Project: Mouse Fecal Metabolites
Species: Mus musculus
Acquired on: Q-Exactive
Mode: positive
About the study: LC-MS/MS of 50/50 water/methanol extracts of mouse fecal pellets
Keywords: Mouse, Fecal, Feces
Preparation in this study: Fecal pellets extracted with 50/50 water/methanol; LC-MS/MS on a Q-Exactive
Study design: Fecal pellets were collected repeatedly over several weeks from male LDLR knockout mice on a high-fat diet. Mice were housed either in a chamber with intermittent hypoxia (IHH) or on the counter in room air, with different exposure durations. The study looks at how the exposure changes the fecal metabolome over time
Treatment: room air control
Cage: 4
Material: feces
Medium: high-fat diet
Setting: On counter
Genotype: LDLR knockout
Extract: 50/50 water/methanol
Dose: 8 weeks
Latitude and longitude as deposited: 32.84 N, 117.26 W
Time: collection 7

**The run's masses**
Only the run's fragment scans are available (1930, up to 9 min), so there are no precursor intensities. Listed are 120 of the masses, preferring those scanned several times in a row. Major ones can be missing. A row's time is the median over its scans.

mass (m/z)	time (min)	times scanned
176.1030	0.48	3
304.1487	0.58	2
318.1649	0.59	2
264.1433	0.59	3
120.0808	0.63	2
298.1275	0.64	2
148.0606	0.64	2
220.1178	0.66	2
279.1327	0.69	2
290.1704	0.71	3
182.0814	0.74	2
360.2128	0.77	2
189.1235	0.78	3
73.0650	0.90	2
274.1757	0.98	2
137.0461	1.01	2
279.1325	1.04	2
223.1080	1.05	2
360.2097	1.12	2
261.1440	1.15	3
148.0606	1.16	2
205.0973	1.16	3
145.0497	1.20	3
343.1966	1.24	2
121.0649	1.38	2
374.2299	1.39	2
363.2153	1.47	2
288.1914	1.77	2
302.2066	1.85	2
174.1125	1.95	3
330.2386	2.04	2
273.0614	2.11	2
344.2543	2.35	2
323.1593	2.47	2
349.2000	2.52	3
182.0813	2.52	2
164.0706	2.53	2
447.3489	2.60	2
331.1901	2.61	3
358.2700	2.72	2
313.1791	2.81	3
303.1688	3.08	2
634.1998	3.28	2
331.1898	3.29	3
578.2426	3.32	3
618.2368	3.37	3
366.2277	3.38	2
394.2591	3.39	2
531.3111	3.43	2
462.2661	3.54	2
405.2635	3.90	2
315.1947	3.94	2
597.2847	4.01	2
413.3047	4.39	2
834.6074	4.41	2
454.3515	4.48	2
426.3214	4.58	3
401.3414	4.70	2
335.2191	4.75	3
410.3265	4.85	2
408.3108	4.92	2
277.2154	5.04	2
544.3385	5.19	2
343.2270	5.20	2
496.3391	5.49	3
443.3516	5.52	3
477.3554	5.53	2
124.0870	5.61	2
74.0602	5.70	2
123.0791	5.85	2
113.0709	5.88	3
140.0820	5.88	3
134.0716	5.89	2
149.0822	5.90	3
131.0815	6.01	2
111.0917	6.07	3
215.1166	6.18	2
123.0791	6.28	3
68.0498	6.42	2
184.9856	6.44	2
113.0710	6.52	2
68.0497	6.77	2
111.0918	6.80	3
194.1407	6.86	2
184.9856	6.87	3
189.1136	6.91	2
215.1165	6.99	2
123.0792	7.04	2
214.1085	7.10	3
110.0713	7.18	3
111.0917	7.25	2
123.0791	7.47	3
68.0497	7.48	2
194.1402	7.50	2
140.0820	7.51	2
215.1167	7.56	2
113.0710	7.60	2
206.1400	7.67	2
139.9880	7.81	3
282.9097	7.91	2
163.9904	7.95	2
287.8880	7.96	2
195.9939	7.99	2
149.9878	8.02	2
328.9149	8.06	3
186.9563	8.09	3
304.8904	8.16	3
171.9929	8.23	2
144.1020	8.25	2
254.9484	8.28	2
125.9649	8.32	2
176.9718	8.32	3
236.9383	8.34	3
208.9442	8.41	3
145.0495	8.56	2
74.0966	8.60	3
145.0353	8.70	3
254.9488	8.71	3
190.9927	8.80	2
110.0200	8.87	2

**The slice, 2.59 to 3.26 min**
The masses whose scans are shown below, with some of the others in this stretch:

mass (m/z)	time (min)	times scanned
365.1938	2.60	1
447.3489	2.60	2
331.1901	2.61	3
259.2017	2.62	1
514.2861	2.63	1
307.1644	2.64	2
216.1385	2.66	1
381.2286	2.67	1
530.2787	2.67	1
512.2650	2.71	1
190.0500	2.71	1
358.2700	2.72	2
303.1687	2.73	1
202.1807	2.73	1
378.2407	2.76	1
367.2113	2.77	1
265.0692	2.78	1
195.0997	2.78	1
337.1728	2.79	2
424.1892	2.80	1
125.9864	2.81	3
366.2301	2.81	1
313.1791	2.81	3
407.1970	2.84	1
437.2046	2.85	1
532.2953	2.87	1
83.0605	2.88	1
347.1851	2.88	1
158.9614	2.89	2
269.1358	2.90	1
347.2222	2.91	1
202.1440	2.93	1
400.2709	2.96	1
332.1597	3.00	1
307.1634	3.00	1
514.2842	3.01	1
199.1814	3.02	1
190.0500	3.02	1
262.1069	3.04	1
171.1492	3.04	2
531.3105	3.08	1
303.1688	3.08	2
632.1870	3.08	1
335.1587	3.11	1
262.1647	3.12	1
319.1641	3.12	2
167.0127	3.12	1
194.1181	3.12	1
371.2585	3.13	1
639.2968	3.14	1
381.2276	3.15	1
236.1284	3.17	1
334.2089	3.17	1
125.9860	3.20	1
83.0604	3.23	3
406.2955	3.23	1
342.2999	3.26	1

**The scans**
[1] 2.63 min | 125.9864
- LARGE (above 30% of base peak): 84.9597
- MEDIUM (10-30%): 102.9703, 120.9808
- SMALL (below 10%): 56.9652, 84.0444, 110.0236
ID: Likely calcium adduct ion: CaC3H4NO2+. (p = 0.65)

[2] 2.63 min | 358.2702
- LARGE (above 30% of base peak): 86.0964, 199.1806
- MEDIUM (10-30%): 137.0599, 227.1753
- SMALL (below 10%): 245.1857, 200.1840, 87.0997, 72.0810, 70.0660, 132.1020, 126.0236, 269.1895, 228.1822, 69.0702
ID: C18H36N3O4+; most likely C18H35N3O4 as [M+H]+. No structure assigned. (p = 0.97).
Chance of each structure for C18H35N3O4 [M+H]+: Leu-leu-leu, CC(C)CC(N)C(=O)NC(CC(C)C)C(=O)NC(CC(C)C)C(=O)O (0.15); Ile-Ile-Ile, CCC(C)C(N)C(=O)NC(C(=O)NC(C(=O)O)C(C)CC)C(C)CC (0.04); other (0.81)

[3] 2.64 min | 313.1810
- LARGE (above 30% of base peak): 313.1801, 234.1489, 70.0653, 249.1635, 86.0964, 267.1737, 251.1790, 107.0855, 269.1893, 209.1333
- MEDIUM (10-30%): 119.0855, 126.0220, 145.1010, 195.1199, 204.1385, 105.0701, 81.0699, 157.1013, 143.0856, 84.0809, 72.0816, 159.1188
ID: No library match. No formula scored well. Low-mass fragments fit 145.1010 C11H13+, 119.0855 C9H11+, 107.0855 C8H11+, 86.0964 C5H12N+, 70.0653 C4H8N+.

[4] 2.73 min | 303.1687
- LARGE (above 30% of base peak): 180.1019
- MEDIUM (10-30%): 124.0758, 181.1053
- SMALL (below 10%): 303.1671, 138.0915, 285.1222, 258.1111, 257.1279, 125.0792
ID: Assigned ions: 180.1019 C10H14NO2+, 124.0758 C7H10NO+. Best ion formula, uncertain: C17H23N2O3+. (p = 0.53)

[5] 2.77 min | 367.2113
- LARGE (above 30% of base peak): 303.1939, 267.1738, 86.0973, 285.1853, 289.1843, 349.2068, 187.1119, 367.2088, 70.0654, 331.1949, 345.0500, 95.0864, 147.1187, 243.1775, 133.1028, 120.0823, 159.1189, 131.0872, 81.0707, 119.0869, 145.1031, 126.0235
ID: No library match. No formula scored well. Mass differences fit CH2O2 + H2O to 303.1939. Low-mass fragments fit 95.0864 C7H11+, 86.0973 C5H12N+, 81.0707 C6H9+, 70.0654 C4H8N+.

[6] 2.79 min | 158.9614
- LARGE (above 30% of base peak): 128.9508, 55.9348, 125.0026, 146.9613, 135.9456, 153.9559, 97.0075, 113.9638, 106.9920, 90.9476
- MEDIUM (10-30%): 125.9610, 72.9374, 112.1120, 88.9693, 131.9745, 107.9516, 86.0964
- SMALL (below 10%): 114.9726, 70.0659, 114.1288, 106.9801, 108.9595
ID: Reads as salt cluster ion. (p = 0.80)

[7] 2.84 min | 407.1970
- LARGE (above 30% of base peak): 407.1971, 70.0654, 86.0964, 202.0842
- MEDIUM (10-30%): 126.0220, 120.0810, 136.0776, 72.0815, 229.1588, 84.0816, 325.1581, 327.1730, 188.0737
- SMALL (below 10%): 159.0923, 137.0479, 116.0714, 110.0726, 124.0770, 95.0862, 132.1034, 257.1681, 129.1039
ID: Fragments: 327.1730 C16H24FN2O4+, 136.0776 C5H11FNO2+, 86.0964 C5H12N+, 84.0816 C5H10N+, 72.0815 C4H10N+, 70.0654 C4H8N+. Level 4: C21H27FN2O5 | [M+H]+.

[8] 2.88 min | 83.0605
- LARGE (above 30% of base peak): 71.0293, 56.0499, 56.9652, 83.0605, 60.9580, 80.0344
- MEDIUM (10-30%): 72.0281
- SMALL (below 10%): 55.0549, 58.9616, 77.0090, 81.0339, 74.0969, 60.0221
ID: Composition C4H7N2+; not identified further. This scan alone may not settle the call. Some main peaks are unassigned, so the spectrum may be mixed.

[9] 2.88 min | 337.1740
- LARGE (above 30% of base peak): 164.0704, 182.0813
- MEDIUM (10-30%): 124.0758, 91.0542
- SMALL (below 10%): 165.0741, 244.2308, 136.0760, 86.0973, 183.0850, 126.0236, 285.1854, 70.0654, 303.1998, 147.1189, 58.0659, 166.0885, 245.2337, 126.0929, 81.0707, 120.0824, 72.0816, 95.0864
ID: C17H25N2O5+; most likely C17H24N2O5 as [M+H]+. No structure assigned. This scan alone may not settle the call. (p = 0.75)

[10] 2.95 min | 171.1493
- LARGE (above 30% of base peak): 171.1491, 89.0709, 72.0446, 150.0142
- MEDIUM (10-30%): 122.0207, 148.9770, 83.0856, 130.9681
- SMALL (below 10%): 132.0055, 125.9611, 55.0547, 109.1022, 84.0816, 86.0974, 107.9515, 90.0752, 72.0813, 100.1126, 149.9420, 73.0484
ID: Fragments: 89.0709 C3H9N2O+, 83.0856 C6H11+, 72.0446 C3H6NO+, 55.0547 C4H7+. Tentatively 3-Cyclohexyl-1,1-dimethylurea, CN(C)C(=O)NC1CCCCC1 (C9H18N2O, [M+H]+). (p = 0.62).
Chance of each structure for C9H18N2O [M+H]+: 3-Cyclohexyl-1,1-dimethylurea, CN(C)C(=O)NC1CCCCC1 (0.62); other (0.38)

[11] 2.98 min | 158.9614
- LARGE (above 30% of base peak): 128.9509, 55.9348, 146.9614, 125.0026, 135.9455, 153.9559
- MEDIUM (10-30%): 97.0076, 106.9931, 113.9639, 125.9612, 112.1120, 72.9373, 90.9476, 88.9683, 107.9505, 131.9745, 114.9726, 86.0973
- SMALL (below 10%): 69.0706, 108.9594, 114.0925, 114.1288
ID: Reads as salt cluster ion. (p = 0.80)

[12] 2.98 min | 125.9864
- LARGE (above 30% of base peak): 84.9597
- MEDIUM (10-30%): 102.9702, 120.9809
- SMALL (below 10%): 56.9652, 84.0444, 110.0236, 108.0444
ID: Likely calcium adduct ion: CaC3H4NO2+. (p = 0.65)

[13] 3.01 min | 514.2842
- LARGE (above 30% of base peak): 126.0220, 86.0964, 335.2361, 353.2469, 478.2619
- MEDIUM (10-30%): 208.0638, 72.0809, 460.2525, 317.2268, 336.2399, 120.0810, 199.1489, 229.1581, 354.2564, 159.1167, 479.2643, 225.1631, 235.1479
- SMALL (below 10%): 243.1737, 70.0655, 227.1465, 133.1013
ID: Fragment formulas: 353.2469 C24H33O2+, 335.2361 C24H31O+, 126.0220 C2H8NO3S+, 86.0964 C5H12N+. C26H44NO7S+; most likely C26H43NO7S as [M+H]+. No structure assigned. (p = 0.77). Likely class: Steroids and steroid derivatives.
Chance of each structure for C26H43NO7S [M+H]+: 7-oxo-taurodeoxycholate, CC(CCC(=O)NCCS(=O)(=O)O)C1CCC2C3C(=O)CC4CC(O)CCC4(C)C3CC(O)C12C (0.11); CC(CCC(=O)NCCS(=O)(=O)O)C1CCC2C3C(=O)C(O)C4CC(O)CCC4(C)C3CCC12C (in silico) (0.06); other (0.83)

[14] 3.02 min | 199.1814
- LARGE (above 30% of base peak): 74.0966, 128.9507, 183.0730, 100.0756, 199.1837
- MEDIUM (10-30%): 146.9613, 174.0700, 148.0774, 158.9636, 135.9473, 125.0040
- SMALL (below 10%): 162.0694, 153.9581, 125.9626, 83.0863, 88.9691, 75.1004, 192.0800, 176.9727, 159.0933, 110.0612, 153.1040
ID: Composition C11H23N2O+; not identified further. This scan alone may not settle the call. Some main peaks are unassigned, so the spectrum may be mixed.

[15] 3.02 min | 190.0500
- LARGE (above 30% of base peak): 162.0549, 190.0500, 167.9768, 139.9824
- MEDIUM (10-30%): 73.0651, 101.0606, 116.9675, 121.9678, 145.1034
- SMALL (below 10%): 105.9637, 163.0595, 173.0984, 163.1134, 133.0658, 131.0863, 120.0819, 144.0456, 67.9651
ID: Best ion formula, uncertain: C10H8NO3+. This scan alone may not settle the call.

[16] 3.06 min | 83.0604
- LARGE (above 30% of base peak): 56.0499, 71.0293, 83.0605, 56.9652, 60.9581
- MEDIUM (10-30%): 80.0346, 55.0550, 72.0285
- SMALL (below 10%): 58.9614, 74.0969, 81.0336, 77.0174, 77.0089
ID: Composition C4H7N2+; not identified further. This scan alone may not settle the call. Some main peaks are unassigned, so the spectrum may be mixed.

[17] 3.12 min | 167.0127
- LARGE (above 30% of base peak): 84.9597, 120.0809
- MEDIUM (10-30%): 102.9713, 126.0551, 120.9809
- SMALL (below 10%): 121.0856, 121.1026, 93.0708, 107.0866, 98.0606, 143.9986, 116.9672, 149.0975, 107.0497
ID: Likely calcium adduct ion: CaC5H7N2O2+. This scan alone may not settle the call. (p = 0.87)

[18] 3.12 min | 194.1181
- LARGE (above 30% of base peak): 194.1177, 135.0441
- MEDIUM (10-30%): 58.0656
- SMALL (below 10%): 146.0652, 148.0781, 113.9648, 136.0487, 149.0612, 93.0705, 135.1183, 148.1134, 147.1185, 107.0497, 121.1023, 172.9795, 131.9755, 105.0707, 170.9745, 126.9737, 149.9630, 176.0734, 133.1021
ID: C11H16NO2+; most likely C11H15NO2 as [M+H]+. No structure assigned. (p = 0.83)

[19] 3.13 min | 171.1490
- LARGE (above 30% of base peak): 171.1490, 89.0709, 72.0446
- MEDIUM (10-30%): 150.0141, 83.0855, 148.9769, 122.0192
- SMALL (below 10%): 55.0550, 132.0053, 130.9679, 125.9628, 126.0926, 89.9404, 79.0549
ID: Assigned product ions: 89.0709 C3H9N2O+, 83.0855 C6H11+, 72.0446 C3H6NO+. Tentatively 3-Cyclohexyl-1,1-dimethylurea, CN(C)C(=O)NC1CCCCC1 (C9H18N2O, [M+H]+). (p = 0.63). Likely class: Organic carbonic acids and derivatives.
Chance of each structure for C9H18N2O [M+H]+: 3-Cyclohexyl-1,1-dimethylurea, CN(C)C(=O)NC1CCCCC1 (0.63); other (0.37)

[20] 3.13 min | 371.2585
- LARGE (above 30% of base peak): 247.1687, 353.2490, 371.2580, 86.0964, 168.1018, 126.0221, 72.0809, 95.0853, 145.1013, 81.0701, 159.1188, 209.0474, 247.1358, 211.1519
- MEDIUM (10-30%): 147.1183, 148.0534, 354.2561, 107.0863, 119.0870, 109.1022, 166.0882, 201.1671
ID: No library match. No formula scored well. Mass differences fit H2O to 353.2490. Low-mass fragments fit 145.1013 C11H13+, 95.0853 C7H11+, 86.0964 C5H12N+, 81.0701 C6H9+, 72.0809 C4H10N+.

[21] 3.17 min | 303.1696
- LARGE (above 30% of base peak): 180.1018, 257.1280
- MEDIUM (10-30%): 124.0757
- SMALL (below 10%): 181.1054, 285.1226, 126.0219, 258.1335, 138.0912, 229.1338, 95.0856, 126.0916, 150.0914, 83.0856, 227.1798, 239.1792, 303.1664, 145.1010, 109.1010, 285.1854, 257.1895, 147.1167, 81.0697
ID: Best ion formula, uncertain: C17H23N2O3+. This scan alone may not settle the call. (p = 0.70)

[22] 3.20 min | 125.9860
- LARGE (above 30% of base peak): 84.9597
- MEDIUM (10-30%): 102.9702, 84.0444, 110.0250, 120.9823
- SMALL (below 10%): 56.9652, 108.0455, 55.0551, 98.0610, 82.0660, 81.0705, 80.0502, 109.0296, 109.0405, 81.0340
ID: Likely calcium adduct ion: CaC3H4NO2+. (p = 0.65)

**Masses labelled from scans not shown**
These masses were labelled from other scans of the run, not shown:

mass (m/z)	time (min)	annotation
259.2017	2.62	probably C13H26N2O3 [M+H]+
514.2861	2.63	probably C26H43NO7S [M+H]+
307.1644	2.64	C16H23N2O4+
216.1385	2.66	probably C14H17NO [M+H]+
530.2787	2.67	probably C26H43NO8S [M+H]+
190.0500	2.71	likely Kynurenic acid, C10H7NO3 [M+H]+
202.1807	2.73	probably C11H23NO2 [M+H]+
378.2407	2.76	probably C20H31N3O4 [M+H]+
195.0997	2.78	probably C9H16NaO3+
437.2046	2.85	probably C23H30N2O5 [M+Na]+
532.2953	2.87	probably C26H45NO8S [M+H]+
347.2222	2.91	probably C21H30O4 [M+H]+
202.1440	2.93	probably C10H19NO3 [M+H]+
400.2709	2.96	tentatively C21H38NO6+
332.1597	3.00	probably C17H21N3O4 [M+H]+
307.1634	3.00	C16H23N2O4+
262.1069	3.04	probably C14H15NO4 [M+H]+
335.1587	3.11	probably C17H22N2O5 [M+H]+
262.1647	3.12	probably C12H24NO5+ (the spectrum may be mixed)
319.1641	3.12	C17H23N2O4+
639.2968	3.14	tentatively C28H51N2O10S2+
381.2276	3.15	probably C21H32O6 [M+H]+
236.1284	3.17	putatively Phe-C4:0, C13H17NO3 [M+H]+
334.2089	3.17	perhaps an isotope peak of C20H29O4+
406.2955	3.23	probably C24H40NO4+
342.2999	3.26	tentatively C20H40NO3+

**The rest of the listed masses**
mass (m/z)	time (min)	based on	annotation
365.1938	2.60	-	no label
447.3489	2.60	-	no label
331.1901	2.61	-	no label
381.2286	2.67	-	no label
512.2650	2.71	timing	probably [M+H-H2O]+ of the molecule that gives 530.2787 (C26H43NO8S)
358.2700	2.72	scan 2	probably C18H35N3O4 [M+H]+
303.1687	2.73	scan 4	tentatively C17H23N2O3+
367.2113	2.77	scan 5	no label
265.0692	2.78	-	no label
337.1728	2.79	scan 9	probably C17H24N2O5 [M+H]+
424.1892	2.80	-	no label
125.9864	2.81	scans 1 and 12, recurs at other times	probably a calcium adduct ion (perhaps background, or a peak's tail)
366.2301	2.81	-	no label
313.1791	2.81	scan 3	no label
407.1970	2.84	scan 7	probably C21H27FN2O5 [M+H]+
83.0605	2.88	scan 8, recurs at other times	probably C4H7N2+ (the spectrum may be mixed) (perhaps background, or a peak's tail)
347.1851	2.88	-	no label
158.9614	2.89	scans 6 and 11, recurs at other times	probably a salt cluster ion (perhaps background, or a peak's tail)
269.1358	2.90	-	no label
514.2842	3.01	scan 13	probably C26H43NO7S [M+H]+
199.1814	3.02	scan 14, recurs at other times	probably C11H23N2O+ (the spectrum may be mixed) (perhaps background, or a peak's tail)
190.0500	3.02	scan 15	tentatively C10H8NO3+
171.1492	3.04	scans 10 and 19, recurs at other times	tentatively 3-Cyclohexyl-1,1-dimethylurea, C9H18N2O [M+H]+ (perhaps background, or a peak's tail)
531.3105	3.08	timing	probably [M+NH4]+ of the molecule that gives 514.2842 (C26H43NO7S)
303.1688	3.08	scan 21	tentatively C17H23N2O3+
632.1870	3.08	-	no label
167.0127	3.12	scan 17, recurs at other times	probably a calcium adduct ion (perhaps background, or a peak's tail)
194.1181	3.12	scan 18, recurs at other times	probably C11H15NO2 [M+H]+ (perhaps background, or a peak's tail)
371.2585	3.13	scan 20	no label
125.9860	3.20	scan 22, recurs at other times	probably a calcium adduct ion (perhaps background, or a peak's tail)
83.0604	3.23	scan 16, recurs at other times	probably C4H7N2+ (the spectrum may be mixed) (perhaps background, or a peak's tail)

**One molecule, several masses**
- At 2.67 min, 2 masses probably come from one molecule, C26H43NO8S: 530.2787 [M+H]+ and 512.2650 [M+H-H2O]+.
- At 3.01 min, 2 masses probably come from one molecule, C26H43NO7S: 514.2842 [M+H]+ and 531.3105 [M+NH4]+.